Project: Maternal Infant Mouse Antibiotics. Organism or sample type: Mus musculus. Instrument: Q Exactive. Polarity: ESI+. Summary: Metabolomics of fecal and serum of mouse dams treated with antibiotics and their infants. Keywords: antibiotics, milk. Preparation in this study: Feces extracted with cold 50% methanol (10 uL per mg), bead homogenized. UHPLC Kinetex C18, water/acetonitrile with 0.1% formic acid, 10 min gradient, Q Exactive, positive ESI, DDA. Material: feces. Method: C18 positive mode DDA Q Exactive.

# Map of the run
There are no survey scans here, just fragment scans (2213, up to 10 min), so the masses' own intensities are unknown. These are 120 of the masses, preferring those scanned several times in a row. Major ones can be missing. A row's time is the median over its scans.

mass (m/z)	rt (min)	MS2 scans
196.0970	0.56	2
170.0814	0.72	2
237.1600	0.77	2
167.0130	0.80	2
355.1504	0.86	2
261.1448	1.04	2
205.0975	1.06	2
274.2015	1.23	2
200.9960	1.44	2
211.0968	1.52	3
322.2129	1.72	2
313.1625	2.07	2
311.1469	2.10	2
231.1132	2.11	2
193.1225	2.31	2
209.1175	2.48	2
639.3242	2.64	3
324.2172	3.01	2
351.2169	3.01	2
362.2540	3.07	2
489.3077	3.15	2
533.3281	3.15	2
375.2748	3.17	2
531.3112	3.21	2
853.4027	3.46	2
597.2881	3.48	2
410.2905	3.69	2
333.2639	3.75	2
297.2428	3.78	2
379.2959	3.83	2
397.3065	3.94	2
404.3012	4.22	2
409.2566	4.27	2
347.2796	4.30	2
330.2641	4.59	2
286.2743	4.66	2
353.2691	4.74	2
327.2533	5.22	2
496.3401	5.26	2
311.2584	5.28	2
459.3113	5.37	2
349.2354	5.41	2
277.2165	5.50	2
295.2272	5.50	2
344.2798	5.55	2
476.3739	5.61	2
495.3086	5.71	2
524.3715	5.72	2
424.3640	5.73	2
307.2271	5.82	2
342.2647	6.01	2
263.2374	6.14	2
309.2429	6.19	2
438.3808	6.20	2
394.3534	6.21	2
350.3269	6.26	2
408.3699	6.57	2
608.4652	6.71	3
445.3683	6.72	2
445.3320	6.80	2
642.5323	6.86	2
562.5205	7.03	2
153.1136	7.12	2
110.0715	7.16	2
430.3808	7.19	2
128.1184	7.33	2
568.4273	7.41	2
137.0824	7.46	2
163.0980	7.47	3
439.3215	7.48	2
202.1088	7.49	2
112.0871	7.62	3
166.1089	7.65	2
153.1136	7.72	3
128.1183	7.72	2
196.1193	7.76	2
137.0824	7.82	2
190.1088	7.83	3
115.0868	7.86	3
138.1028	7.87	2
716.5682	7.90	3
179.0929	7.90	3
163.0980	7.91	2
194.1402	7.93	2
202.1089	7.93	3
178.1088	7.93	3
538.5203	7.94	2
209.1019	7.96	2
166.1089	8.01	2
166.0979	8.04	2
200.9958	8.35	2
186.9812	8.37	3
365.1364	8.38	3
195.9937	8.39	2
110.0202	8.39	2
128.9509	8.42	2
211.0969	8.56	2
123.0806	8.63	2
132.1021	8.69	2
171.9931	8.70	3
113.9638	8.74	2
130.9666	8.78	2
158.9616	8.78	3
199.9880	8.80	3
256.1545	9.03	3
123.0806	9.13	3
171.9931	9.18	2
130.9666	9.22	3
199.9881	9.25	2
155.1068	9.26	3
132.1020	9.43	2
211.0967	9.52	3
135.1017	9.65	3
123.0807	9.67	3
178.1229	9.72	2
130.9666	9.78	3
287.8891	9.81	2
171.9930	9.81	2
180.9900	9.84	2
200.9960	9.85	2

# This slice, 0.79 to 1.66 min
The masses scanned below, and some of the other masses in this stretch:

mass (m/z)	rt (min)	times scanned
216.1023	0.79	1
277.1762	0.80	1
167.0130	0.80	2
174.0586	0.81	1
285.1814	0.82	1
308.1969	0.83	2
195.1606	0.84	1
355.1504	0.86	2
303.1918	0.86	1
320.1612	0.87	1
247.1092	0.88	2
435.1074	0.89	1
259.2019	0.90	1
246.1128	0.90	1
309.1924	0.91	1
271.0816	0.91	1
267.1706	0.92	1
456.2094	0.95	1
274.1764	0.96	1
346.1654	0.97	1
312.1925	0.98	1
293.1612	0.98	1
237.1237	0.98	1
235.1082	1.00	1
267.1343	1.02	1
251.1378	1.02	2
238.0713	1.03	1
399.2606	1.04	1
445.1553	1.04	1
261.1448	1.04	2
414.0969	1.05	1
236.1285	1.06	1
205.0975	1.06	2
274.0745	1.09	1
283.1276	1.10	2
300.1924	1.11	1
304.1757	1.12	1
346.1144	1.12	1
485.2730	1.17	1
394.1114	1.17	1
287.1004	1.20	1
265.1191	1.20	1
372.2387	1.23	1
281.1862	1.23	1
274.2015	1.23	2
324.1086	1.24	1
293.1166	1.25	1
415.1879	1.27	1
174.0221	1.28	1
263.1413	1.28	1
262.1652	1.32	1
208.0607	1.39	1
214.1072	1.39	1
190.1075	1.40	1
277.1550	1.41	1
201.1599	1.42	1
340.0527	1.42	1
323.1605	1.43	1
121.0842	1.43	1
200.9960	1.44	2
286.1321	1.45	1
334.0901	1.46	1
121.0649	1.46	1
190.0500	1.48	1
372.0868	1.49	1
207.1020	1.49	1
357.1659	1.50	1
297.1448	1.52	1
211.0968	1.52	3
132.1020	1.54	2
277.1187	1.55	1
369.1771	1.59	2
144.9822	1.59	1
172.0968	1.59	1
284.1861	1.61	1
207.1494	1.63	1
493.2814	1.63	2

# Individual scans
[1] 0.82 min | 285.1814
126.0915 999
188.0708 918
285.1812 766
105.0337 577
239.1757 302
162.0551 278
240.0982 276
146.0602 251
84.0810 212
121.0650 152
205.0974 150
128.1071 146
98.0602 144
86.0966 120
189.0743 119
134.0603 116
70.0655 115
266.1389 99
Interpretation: The ion is C14H25N2O4+.
Peak assignments:
  285.1812 C14H25N2O4+ precursor
  239.1757 C13H23N2O2+ loss of CH2O2
  205.0974 C11H13N2O2+
  146.0602 C9H8NO+
  134.0603 C8H8NO+
  128.1071 C7H14NO+ loss of C7H11NO3
  126.0915 C7H12NO+ loss of C7H13NO3
  121.0650 C8H9O+ loss of C6H16N2O3
  105.0337 C7H5O+
  98.0602 C5H8NO+ loss of C9H17NO3
  86.0966 C5H12N+ loss of C9H13NO4
  84.0810 C5H10N+
  70.0655 C4H8N+

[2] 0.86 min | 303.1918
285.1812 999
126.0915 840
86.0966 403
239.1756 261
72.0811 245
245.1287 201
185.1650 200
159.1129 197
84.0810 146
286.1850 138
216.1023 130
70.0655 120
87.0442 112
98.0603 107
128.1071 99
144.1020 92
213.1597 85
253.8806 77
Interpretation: Ion C14H27N2O5+, likely [M+H]+ of C14H26N2O5; structure open.
Peak assignments:
  285.1812 C14H25N2O4+ loss of H2O
  239.1756 C13H23N2O2+ loss of CH2O2 + H2O
  213.1597 C11H21N2O2+ loss of C3H6O3
  185.1650 C10H21N2O+ loss of C4H6O4
  159.1129 C7H15N2O2+ loss of C7H12O3
  144.1020 C7H14NO2+ loss of C7H13NO3
  128.1071 C7H14NO+ loss of C7H13NO4
  126.0915 C7H12NO+ loss of C7H15NO4
  98.0603 C5H8NO+
  87.0442 C4H7O2+
  86.0966 C5H12N+
  84.0810 C5H10N+
  72.0811 C4H10N+
  70.0655 C4H8N+

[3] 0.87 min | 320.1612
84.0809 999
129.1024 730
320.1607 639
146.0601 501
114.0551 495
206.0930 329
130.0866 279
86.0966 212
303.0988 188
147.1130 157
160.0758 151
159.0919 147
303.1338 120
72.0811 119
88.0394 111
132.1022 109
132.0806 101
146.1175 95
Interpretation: Ion C16H22N3O4+, likely [M+H]+ of C16H21N3O4; structure open.
Peak assignments:
  320.1607 C16H22N3O4+ precursor
  303.1338 C16H19N2O4+ loss of NH3
  206.0930 C10H12N3O2+ loss of C6H10O2
  160.0758 C10H10NO+ loss of C6H12N2O3
  159.0919 C10H11N2+ loss of C6H11NO4
  147.1130 C6H15N2O2+ loss of C10H7NO2
  146.1175 C7H16NO2+ loss of C9H6N2O2
  146.0601 C9H8NO+ loss of C7H14N2O3
  132.1022 C6H14NO2+ loss of C10H8N2O2
  132.0806 C9H10N+ loss of C7H12N2O4
  130.0866 C6H12NO2+ loss of C10H10N2O2
  129.1024 C6H13N2O+ loss of C10H9NO3
  114.0551 C5H8NO2+
  88.0394 C3H6NO2+
  86.0966 C5H12N+
  84.0809 C5H10N+
  72.0811 C4H10N+
Chance of each structure for C16H21N3O4 [M+H]+:
  0.12 NCCCCC(NC(=O)Cc1c[nH]c2ccc(O)cc12)C(=O)O (in silico)
  0.04 NCCCC(NC(Cc1c[nH]c2ccccc12)C(=O)O)C(=O)O
  0.84 not listed

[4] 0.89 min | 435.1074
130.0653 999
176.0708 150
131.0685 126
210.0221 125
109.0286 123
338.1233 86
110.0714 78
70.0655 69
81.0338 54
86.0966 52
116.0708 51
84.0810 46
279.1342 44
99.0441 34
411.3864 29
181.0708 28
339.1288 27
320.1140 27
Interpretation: Candidate ion formulas, none certain: C16H23N2O10S+ 0.21. Low-mass fragments fit 130.0653 C9H8N+, 116.0708 C5H10NO2+, 110.0714 C5H8N3+, 109.0286 C6H5O2+, 86.0966 C5H12N+, 81.0338 C5H5O+, 70.0655 C4H8N+.

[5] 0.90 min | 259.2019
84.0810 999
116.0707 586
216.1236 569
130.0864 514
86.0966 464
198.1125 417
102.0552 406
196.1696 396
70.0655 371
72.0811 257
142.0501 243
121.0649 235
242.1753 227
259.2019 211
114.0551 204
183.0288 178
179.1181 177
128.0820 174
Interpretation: Ion C13H27N2O3+, likely [M+H]+ of C13H26N2O3; structure open.
Peak assignments:
  259.2019 C13H27N2O3+ precursor
  242.1753 C13H24NO3+ loss of NH3
  196.1696 C12H22NO+ loss of CH5NO2
  179.1181 C10H15N2O+
  142.0501 C6H8NO3+
  130.0864 C6H12NO2+ loss of C7H15NO
  121.0649 C8H9O+
  116.0707 C5H10NO2+ loss of C8H17NO
  114.0551 C5H8NO2+ loss of C8H19NO
  102.0552 C4H8NO2+ loss of C9H19NO
  86.0966 C5H12N+ loss of C8H15NO3
  84.0810 C5H10N+ loss of C8H17NO3
  72.0811 C4H10N+ loss of C9H17NO3
  70.0655 C4H8N+ loss of C9H19NO3
Chance of each structure for C13H26N2O3 [M+H]+:
  0.17 5-amino-2-(octanoylamino)pentanoic acid, CCCCCCCC(=O)NC(CCCN)C(=O)O
  0.06 6-amino-2-(heptanoylamino)hexanoic acid, CCCCCCC(=O)NC(CCCCN)C(=O)O (in silico)
  0.77 not listed

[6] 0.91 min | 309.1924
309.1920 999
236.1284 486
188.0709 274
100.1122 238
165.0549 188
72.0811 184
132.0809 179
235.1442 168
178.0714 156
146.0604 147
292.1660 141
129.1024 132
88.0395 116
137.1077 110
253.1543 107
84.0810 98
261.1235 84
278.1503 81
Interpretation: Level 4: C15H24N4O3 | [M+H]+.
Peak assignments:
  309.1920 C15H25N4O3+ precursor
  292.1660 C15H22N3O3+ loss of NH3
  278.1503 C14H20N3O3+ loss of CH5N
  253.1543 C13H21N2O3+ loss of C2H4N2
  236.1284 C13H18NO3+ loss of C2H7N3
  235.1442 C13H19N2O2+ loss of C2H6N2O
  165.0549 C9H9O3+ loss of C6H16N4
  146.0604 C9H8NO+ loss of C6H17N3O2
  137.1077 C8H13N2+ loss of C7H12N2O3
  132.0809 C9H10N+ loss of C6H15N3O3
  129.1024 C6H13N2O+ loss of C9H12N2O2
  100.1122 C6H14N+
  88.0395 C3H6NO2+
  84.0810 C5H10N+
  72.0811 C4H10N+

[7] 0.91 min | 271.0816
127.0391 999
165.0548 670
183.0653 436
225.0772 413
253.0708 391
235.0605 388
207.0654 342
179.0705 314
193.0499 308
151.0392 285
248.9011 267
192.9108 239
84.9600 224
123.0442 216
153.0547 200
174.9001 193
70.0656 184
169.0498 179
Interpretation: Level 4: C12H14O7 | [M+H]+.
Peak assignments:
  253.0708 C12H13O6+ loss of H2O
  235.0605 C12H11O5+ loss of 2 H2O
  207.0654 C11H11O4+ loss of CH2O2 + H2O
  193.0499 C10H9O4+ loss of C2H6O3
  183.0653 C9H11O4+ loss of C3H4O3
  179.0705 C10H11O3+ loss of C2H4O4
  169.0498 C8H9O4+ loss of C4H6O3
  165.0548 C9H9O3+ loss of C3H6O4
  153.0547 C8H9O3+ loss of C4H6O4
  151.0392 C8H7O3+ loss of C4H8O4
  127.0391 C6H7O3+ loss of C6H8O4
  123.0442 C7H7O2+ loss of C5H8O5

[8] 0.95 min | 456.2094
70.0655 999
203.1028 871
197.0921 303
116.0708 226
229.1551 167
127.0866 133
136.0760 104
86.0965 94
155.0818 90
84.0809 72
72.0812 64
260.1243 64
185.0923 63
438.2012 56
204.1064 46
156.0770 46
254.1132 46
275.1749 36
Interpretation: Ion C19H30N5O8+, likely [M+H]+ of C19H29N5O8; structure open.
Peak assignments:
  260.1243 C10H18N3O5+ loss of C9H12N2O3
  254.1132 C11H16N3O4+
  229.1551 C11H21N2O3+
  203.1028 C8H15N2O4+
  197.0921 C9H13N2O3+
  185.0923 C8H13N2O3+
  156.0770 C6H10N3O2+
  155.0818 C7H11N2O2+
  136.0760 C8H10NO+
  127.0866 C6H11N2O+
  116.0708 C5H10NO2+
  86.0965 C5H12N+
  84.0809 C5H10N+
  72.0812 C4H10N+
  70.0655 C4H8N+
Chance of each structure for C19H29N5O8 [M+H]+:
  0.13 CC(=O)NCC(=O)N1CCCC1C(=O)NCC(=O)N1CCCC1C(=O)NC(CO)C(=O)O (in silico)
  0.87 not listed

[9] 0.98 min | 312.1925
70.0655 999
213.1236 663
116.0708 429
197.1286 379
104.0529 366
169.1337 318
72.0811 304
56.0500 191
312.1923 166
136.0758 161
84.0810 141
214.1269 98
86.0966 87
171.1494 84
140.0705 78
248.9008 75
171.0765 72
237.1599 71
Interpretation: Formula C15H25N3O4, ion [M+H]+. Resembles Val-pro-pro (CC(C)C(N)C(=O)N1CCCC1C(=O)N1CCCC1C(=O)O) but not peak for peak; possibly an isomer.
Peak assignments:
  312.1923 C15H26N3O4+ precursor
  213.1236 C10H17N2O3+ loss of C5H9NO
  197.1286 C10H17N2O2+ loss of C5H9NO2
  169.1337 C9H17N2O+ loss of C6H9NO3
  116.0708 C5H10NO2+ loss of C10H16N2O2
  72.0811 C4H10N+
  70.0655 C4H8N+

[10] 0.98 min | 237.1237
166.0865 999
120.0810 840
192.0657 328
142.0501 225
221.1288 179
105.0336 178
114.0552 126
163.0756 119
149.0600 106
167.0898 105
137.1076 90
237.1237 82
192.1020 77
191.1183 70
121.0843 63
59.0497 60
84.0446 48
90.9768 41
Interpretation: Tentative: Ala-phe (C12H16N2O3, [M+H]+), CC(N)C(=O)NC(Cc1ccccc1)C(=O)O, or a close isomer.
Peak assignments:
  237.1237 C12H17N2O3+ precursor
  191.1183 C11H15N2O+ loss of CH2O2
  166.0865 C9H12NO2+ loss of C3H5NO
  149.0600 C9H9O2+ loss of C3H8N2O
  120.0810 C8H10N+ loss of C4H7NO3

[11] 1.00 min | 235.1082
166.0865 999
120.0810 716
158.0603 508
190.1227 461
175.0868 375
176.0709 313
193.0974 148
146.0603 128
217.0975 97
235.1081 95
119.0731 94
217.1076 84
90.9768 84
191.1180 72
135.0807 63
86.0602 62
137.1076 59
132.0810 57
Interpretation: Ion C12H15N2O3+, likely [M+H]+ of C12H14N2O3; structure open.
Peak assignments:
  235.1081 C12H15N2O3+ precursor
  217.0975 C12H13N2O2+ loss of H2O
  193.0974 C10H13N2O2+ loss of C2H2O
  191.1180 C11H15N2O+ loss of CO2
  176.0709 C10H10NO2+ loss of C2H5NO
  175.0868 C10H11N2O+ loss of C2H4O2
  166.0865 C9H12NO2+ loss of C3H3NO
  158.0603 C10H8NO+ loss of C2H7NO2
  146.0603 C9H8NO+ loss of C3H7NO2
  137.1076 C8H13N2+ loss of C4H2O3
  135.0807 C9H11O+ loss of C3H4N2O2
  132.0810 C9H10N+ loss of C3H5NO3
  120.0810 C8H10N+ loss of C4H5NO3
  86.0602 C4H8NO+ loss of C8H7NO2

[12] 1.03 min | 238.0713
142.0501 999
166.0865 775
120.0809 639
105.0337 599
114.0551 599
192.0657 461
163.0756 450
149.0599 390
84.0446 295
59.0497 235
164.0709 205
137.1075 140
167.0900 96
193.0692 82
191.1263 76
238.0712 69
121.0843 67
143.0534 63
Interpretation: The ion is C11H12NO5+. Likely class: Carboxylic acids and derivatives.
Peak assignments:
  238.0712 C11H12NO5+ precursor
  192.0657 C10H10NO3+ loss of CH2O2
  166.0865 C9H12NO2+ loss of C2O3
  164.0709 C9H10NO2+ loss of C2H2O3
  163.0756 C10H11O2+ loss of CHNO3
  149.0599 C9H9O2+ loss of C2H3NO3
  142.0501 C6H8NO3+ loss of C5H4O2
  120.0809 C8H10N+ loss of C3H2O5
  114.0551 C5H8NO2+ loss of C6H4O3
  105.0337 C7H5O+ loss of C4H7NO4
  84.0446 C4H6NO+ loss of C7H6O4
  59.0497 C3H7O+ loss of C8H5NO4

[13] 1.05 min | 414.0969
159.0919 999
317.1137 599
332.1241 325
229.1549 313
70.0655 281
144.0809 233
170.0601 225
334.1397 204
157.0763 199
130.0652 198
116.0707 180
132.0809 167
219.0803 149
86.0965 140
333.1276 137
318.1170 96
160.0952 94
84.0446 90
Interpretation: Ion C16H20N3O8S+, likely [M+H]+ of C16H19N3O8S; structure open. Likely class: Carboxylic acids and derivatives.
Peak assignments:
  334.1397 C16H20N3O5+ loss of SO3
  332.1241 C16H18N3O5+ loss of H2O3S
  317.1137 C16H17N2O5+ loss of H3NO3S
  159.0919 C10H11N2+
  157.0763 C10H9N2+
  144.0809 C10H10N+
  132.0809 C9H10N+
  130.0652 C9H8N+
  116.0707 C5H10NO2+
  86.0965 C5H12N+
  84.0446 C4H6NO+
  70.0655 C4H8N+
Chance of each structure for C16H19N3O8S [M+H]+:
  0.07 O=C(O)CCC(NC(=O)C(Cc1c[nH]c2ccccc12)NS(=O)(=O)O)C(=O)O (in silico)
  0.04 NC(Cc1c[nH]c2ccccc12)C(=O)NC(CCC(=O)OS(=O)(=O)O)C(=O)O (in silico)
  0.03 NC(Cc1cn(S(=O)(=O)O)c2ccccc12)C(=O)NC(CCC(=O)O)C(=O)O (in silico)
  0.86 not listed

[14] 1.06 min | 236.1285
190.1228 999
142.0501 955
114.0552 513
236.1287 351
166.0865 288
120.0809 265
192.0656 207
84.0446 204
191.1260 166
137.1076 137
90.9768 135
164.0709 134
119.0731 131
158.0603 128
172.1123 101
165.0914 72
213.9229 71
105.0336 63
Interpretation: Ion C13H18NO3+, likely [M+H]+ of C13H17NO3; structure open. Likely class: Carboxylic acids and derivatives.
Peak assignments:
  236.1287 C13H18NO3+ precursor
  192.0656 C10H10NO3+ loss of C3H8
  190.1228 C12H16NO+ loss of CH2O2
  172.1123 C12H14N+ loss of CH2O2 + H2O
  166.0865 C9H12NO2+ loss of C4H6O
  165.0914 C10H13O2+ loss of C3H5NO
  164.0709 C9H10NO2+ loss of C4H8O
  158.0603 C10H8NO+
  142.0501 C6H8NO3+ loss of C7H10
  120.0809 C8H10N+ loss of C5H8O3
  119.0731 C8H9N+•
  114.0552 C5H8NO2+ loss of C8H10O
  105.0336 C7H5O+ loss of C6H13NO2
  84.0446 C4H6NO+ loss of C9H12O2

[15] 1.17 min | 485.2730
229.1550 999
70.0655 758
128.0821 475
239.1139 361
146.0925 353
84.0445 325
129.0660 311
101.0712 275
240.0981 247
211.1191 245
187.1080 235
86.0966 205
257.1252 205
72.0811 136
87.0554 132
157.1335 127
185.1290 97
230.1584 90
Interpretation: The ion is C21H37N6O7+.
Peak assignments:
  257.1252 C10H17N4O4+
  240.0981 C10H14N3O4+
  229.1550 C11H21N2O3+
  211.1191 C9H15N4O2+
  187.1080 C8H15N2O3+
  185.1290 C9H17N2O2+
  157.1335 C8H17N2O+
  146.0925 C5H12N3O2+
  129.0660 C5H9N2O2+
  128.0821 C5H10N3O+
  101.0712 C4H9N2O+
  87.0554 C3H7N2O+
  86.0966 C5H12N+
  84.0445 C4H6NO+
  72.0811 C4H10N+
  70.0655 C4H8N+

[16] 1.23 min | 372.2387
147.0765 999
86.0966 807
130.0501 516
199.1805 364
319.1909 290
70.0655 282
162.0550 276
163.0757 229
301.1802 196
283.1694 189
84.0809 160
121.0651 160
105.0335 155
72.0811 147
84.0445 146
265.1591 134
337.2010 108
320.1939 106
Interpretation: Tentative composition C19H34NO6+.
Peak assignments:
  337.2010 C19H29O5+ loss of H2O + NH3
  319.1909 C19H27O4+ loss of 2 H2O + NH3
  301.1802 C19H25O3+
  283.1694 C19H23O2+
  163.0757 C10H11O2+
  162.0550 C9H8NO2+
  130.0501 C5H8NO3+
  121.0651 C8H9O+
  105.0335 C7H5O+
  86.0966 C5H12N+
  84.0809 C5H10N+
  84.0445 C4H6NO+
  72.0811 C4H10N+
  70.0655 C4H8N+

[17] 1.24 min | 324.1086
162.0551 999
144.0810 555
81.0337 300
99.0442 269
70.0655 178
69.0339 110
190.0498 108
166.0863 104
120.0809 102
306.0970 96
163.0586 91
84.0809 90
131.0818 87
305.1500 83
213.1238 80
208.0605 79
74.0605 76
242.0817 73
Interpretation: The ion is C15H18NO7+.
Peak assignments:
  306.0970 C15H16NO6+ loss of H2O
  242.0817 C14H12NO3+
  208.0605 C10H10NO4+ loss of C5H8O3
  190.0498 C10H8NO3+ loss of C5H10O4
  166.0863 C9H12NO2+ loss of C6H6O5
  162.0551 C9H8NO2+ loss of C6H10O5
  144.0810 C10H10N+ loss of C5H8O7
  120.0809 C8H10N+
  99.0442 C5H7O2+
  84.0809 C5H10N+
  81.0337 C5H5O+
  74.0605 C3H8NO+
  70.0655 C4H8N+
  69.0339 C4H5O+

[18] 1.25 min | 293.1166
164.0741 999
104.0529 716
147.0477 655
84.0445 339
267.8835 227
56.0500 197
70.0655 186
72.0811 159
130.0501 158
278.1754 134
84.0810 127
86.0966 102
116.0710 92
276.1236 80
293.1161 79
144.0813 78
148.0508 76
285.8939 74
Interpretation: Ion C11H21N2O5S+, likely [M+H]+ of C11H20N2O5S; structure open. Likely class: Carboxylic acids and derivatives.
Peak assignments:
  293.1161 C11H21N2O5S+ precursor
  164.0741 C6H14NO2S+ loss of C5H7NO3
  147.0477 C6H11O2S+ loss of C5H10N2O3
  144.0813 C10H10N+
  130.0501 C5H8NO3+ loss of C6H13NO2S
  116.0710 C5H10NO2+ loss of C6H11NO3S
  104.0529 C4H10NS+ loss of C7H11NO5
  86.0966 C5H12N+
  84.0810 C5H10N+
  84.0445 C4H6NO+
  72.0811 C4H10N+
  70.0655 C4H8N+
  56.0500 C3H6N+
Chance of each structure for C11H20N2O5S [M+H]+:
  0.22 COC(=O)C(CCSC)NC(=O)CCC(N)C(=O)O (in silico)
  0.78 not listed

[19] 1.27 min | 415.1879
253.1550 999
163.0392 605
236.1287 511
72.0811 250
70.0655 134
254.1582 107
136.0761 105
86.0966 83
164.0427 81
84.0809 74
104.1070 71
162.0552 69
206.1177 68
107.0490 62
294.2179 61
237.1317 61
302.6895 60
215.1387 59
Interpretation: Ion C22H27N2O6+, likely [M+H]+ of C22H26N2O6; structure open.
Peak assignments:
  253.1550 C13H21N2O3+ loss of C9H6O3
  236.1287 C13H18NO3+ loss of C9H9NO3
  215.1387 C10H19N2O3+
  206.1177 C12H16NO2+
  163.0392 C9H7O3+
  162.0552 C9H8NO2+
  136.0761 C8H10NO+
  107.0490 C7H7O+
  104.1070 C5H14NO+
  86.0966 C5H12N+
  84.0809 C5H10N+
  72.0811 C4H10N+
  70.0655 C4H8N+
Chance of each structure for C22H26N2O6 [M+H]+:
  0.22 O=C(C=Cc1ccc(O)c(O)c1)NCCCCNC(=O)CCc1ccc(O)c(O)c1 (in silico)
  0.78 not listed

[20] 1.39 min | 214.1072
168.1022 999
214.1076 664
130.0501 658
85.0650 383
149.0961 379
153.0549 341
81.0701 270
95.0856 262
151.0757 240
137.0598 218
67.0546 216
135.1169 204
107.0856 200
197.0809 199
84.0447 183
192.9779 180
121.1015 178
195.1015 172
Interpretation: Tentative composition C10H16NO4+.
Peak assignments:
  214.1076 C10H16NO4+ precursor
  197.0809 C10H13O4+ loss of NH3
  168.1022 C9H14NO2+ loss of CH2O2
  153.0549 C8H9O3+ loss of C2H7NO
  151.0757 C9H11O2+ loss of CH5NO2
  137.0598 C8H9O2+ loss of C2H7NO2
  130.0501 C5H8NO3+ loss of C5H8O
  107.0856 C8H11+ loss of C2H5NO4
  95.0856 C7H11+ loss of C3H5NO4
  85.0650 C5H9O+ loss of C5H7NO3
  84.0447 C4H6NO+ loss of C6H10O3
  81.0701 C6H9+ loss of C4H7NO4
  67.0546 C5H7+ loss of C5H9NO4
Chance of each structure:
  0.26 Cantharidin, CC12C(=O)OC(=O)C1(C)C1CCC2O1 as [M+NH4]+
  0.03 kainic acid, C=C(C)C1CNC(C(=O)O)C1CC(=O)O as [M+H]+
  0.71 not listed

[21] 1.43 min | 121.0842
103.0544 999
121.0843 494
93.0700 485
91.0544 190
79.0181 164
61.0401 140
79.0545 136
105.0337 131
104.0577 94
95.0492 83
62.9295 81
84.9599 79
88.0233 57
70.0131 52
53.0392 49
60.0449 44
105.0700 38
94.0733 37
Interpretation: The ion is C8H10N+. What was isolated is the M+1 isotope of that ion.

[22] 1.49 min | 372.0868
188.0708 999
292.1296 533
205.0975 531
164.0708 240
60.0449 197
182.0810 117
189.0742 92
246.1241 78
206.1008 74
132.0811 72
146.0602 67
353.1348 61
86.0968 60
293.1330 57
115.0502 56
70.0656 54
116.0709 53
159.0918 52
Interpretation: Ion C14H18N3O7S+, likely [M+H]+ of C14H17N3O7S; structure open.
Peak assignments:
  292.1296 C14H18N3O4+ loss of SO3
  246.1241 C13H16N3O2+ loss of CH2O5S
  205.0975 C11H13N2O2+ loss of C3H5NO5S
  188.0708 C11H10NO2+ loss of C3H8N2O5S
  182.0810 C9H12NO3+ loss of C5H6N2O4S
  164.0708 C9H10NO2+
  159.0918 C10H11N2+
  146.0602 C9H8NO+
  132.0811 C9H10N+
  116.0709 C5H10NO2+
  115.0502 C4H7N2O2+
  86.0968 C5H12N+
  70.0656 C4H8N+
  60.0449 C2H6NO+
Chance of each structure for C14H17N3O7S [M+H]+:
  0.21 NC(COS(=O)(=O)O)C(=O)NC(Cc1c[nH]c2ccccc12)C(=O)O (in silico)
  0.79 not listed

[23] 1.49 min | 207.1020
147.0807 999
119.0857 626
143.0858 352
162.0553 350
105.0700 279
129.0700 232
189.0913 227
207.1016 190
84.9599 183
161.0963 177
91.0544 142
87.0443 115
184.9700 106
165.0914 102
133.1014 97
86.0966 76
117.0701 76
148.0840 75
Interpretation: The ion is C12H15O3+.
Peak assignments:
  207.1016 C12H15O3+ precursor
  189.0913 C12H13O2+ loss of H2O
  165.0914 C10H13O2+ loss of C2H2O
  161.0963 C11H13O+ loss of CH2O2
  147.0807 C10H11O+ loss of C2H4O2
  143.0858 C11H11+ loss of CH2O2 + H2O
  133.1014 C10H13+ loss of C2H2O3
  129.0700 C10H9+ loss of C2H6O3
  119.0857 C9H11+ loss of C3H4O3
  117.0701 C9H9+ loss of C3H6O3
  105.0700 C8H9+ loss of C4H6O3
  91.0544 C7H7+ loss of C5H8O3
  87.0443 C4H7O2+ loss of C8H8O

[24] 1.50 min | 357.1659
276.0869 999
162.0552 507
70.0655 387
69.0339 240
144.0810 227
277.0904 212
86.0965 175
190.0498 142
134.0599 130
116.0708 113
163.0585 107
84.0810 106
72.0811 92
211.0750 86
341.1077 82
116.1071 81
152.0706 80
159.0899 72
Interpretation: Tentative composition C16H25N2O7+. Another ion of the same compound would help confirm this.
Peak assignments:
  276.0869 C14H14NO5+
  211.0750 C14H11O2+
  190.0498 C10H8NO3+
  162.0552 C9H8NO2+ loss of C7H17NO5
  152.0706 C8H10NO2+
  144.0810 C10H10N+
  134.0599 C8H8NO+
  116.1071 C6H14NO+
  116.0708 C5H10NO2+
  86.0965 C5H12N+
  84.0810 C5H10N+
  72.0811 C4H10N+
  70.0655 C4H8N+
  69.0339 C4H5O+

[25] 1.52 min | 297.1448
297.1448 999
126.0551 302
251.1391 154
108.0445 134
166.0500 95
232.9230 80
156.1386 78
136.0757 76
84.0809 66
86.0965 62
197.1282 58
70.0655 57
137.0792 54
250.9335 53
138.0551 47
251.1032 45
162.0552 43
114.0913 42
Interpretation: Ion C14H21N2O5+, likely [M+H]+ of C14H20N2O5; structure open.
Peak assignments:
  297.1448 C14H21N2O5+ precursor
  251.1391 C13H19N2O3+ loss of CH2O2
  251.1032 C12H15N2O4+ loss of C2H6O
  197.1282 C10H17N2O2+ loss of C4H4O3
  166.0500 C8H8NO3+ loss of C6H13NO2
  162.0552 C9H8NO2+ loss of C5H13NO3
  156.1386 C9H18NO+ loss of C5H3NO4
  138.0551 C7H8NO2+ loss of C7H13NO3
  136.0757 C8H10NO+ loss of C6H11NO4
  126.0551 C6H8NO2+ loss of C8H13NO3
  114.0913 C6H12NO+ loss of C8H9NO4
  108.0445 C6H6NO+ loss of C8H15NO4
  86.0965 C5H12N+
  84.0809 C5H10N+
  70.0655 C4H8N+

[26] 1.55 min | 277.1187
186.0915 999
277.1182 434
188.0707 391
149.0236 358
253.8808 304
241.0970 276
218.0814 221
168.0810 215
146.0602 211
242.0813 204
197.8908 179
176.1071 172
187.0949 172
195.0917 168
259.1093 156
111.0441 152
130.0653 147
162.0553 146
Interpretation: Ion C14H17N2O4+, likely [M+H]+ of C14H16N2O4; structure open.
Peak assignments:
  277.1182 C14H17N2O4+ precursor
  242.0813 C14H12NO3+ loss of H2O + NH3
  241.0970 C14H13N2O2+ loss of 2 H2O
  218.0814 C12H12NO3+ loss of C2H5NO
  195.0917 C13H11N2+
  188.0707 C11H10NO2+ loss of C3H7NO2
  186.0915 C12H12NO+ loss of C2H5NO3
  176.1071 C11H14NO+ loss of C3H3NO3
  168.0810 C12H10N+ loss of C2H7NO4
  162.0553 C9H8NO2+ loss of C5H9NO2
  149.0236 C8H5O3+ loss of C6H12N2O
  146.0602 C9H8NO+ loss of C5H9NO3
  130.0653 C9H8N+ loss of C5H9NO4
  111.0441 C6H7O2+ loss of C8H10N2O2

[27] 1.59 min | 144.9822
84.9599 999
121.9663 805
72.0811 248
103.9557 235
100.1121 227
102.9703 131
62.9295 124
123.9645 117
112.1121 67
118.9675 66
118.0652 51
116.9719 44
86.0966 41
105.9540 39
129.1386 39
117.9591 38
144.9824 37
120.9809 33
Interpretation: Reads as inorganic or metal-containing ion.

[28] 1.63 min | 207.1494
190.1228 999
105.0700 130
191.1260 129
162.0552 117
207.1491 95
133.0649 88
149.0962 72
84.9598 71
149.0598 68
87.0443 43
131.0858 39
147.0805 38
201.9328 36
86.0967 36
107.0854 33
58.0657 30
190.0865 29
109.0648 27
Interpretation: The ion is C12H19N2O+.
Peak assignments:
  207.1491 C12H19N2O+ precursor
  190.1228 C12H16NO+ loss of NH3
  149.0962 C10H13O+ loss of C2H6N2
  133.0649 C9H9O+ loss of C3H10N2
  105.0700 C8H9+ loss of C4H10N2O

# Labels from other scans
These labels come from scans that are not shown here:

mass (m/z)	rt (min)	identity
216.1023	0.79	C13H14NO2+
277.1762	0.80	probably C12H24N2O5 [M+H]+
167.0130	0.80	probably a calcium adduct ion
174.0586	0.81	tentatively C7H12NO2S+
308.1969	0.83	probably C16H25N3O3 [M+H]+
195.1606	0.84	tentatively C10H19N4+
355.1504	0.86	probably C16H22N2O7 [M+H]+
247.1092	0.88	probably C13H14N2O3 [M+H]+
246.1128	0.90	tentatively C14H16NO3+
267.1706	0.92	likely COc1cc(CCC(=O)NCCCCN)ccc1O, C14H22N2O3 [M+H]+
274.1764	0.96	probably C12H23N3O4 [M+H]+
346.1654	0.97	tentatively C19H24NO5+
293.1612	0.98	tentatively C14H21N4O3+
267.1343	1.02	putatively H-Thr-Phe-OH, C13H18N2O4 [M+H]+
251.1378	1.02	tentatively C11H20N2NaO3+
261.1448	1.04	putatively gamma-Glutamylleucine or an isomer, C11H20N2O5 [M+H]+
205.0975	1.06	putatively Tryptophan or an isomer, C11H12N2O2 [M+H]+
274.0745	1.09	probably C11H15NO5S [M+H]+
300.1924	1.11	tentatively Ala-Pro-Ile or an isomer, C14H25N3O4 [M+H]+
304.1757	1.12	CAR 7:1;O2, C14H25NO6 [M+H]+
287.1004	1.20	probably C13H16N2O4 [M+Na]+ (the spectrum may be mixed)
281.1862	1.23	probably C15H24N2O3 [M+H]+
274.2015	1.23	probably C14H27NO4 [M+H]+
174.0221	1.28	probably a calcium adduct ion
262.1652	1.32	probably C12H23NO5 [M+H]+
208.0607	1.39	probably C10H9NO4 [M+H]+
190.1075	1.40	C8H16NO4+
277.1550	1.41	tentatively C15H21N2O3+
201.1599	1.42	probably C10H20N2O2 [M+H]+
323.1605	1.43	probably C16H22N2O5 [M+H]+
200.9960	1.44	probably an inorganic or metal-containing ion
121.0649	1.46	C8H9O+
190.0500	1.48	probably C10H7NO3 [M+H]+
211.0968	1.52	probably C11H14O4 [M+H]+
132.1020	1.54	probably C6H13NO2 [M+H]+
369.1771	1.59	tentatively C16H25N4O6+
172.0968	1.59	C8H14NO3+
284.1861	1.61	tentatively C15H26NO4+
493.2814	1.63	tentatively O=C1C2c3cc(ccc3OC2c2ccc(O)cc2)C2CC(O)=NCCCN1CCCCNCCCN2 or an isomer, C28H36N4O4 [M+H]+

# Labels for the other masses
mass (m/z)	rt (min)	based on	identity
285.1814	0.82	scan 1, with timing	probably [M+H-H2O]+ of the molecule that gives 303.1918 (C14H26N2O5)
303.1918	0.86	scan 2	probably C14H26N2O5 [M+H]+
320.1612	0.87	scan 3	probably C16H21N3O4 [M+H]+
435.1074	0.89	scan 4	not assigned
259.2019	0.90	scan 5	probably C13H26N2O3 [M+H]+
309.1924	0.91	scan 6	probably C15H24N4O3 [M+H]+
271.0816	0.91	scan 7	probably C12H14O7 [M+H]+
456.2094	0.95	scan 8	probably C19H29N5O8 [M+H]+
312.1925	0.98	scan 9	tentatively Val-pro-pro or an isomer, C15H25N3O4 [M+H]+
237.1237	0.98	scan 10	tentatively Ala-phe or an isomer, C12H16N2O3 [M+H]+
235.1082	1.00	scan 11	probably C12H14N2O3 [M+H]+
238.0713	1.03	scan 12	C11H12NO5+
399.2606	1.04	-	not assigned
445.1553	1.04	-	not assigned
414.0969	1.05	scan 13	probably C16H19N3O8S [M+H]+
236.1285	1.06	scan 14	probably C13H17NO3 [M+H]+
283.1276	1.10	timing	probably [M+Na]+ of the molecule that gives 261.1448 (putatively gamma-Glutamylleucine or an isomer)
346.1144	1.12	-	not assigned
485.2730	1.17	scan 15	C21H37N6O7+
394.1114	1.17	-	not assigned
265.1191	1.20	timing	probably [M+H]+ of the molecule that gives 287.1004 (C13H16N2O4)
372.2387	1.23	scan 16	tentatively C19H34NO6+
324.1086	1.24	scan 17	C15H18NO7+
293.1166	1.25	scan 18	probably C11H20N2O5S [M+H]+
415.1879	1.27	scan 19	probably C22H26N2O6 [M+H]+
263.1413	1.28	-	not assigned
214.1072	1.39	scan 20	tentatively C10H16NO4+
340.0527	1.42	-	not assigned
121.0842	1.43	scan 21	perhaps an isotope peak of C8H10N+
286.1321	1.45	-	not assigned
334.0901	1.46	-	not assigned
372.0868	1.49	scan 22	probably C14H17N3O7S [M+H]+
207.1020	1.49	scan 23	C12H15O3+
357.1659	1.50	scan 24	tentatively C16H25N2O7+
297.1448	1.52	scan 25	probably C14H20N2O5 [M+H]+
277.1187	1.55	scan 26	probably C14H16N2O4 [M+H]+
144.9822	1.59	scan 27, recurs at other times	probably an inorganic or metal-containing ion (perhaps background, or a peak's tail)
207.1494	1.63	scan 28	C12H19N2O+

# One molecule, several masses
- At 0.86 min, 2 masses probably come from one molecule, C14H26N2O5: 303.1918 [M+H]+ and 285.1814 [M+H-H2O]+.
- At 1.04 min, 2 masses probably come from one molecule, putatively gamma-Glutamylleucine or an isomer (C11H20N2O5): 261.1448 [M+H]+ and 283.1276 [M+Na]+.
- At 1.20 min, 2 masses probably come from one molecule, C13H16N2O4: 287.1004 [M+Na]+ and 265.1191 [M+H]+.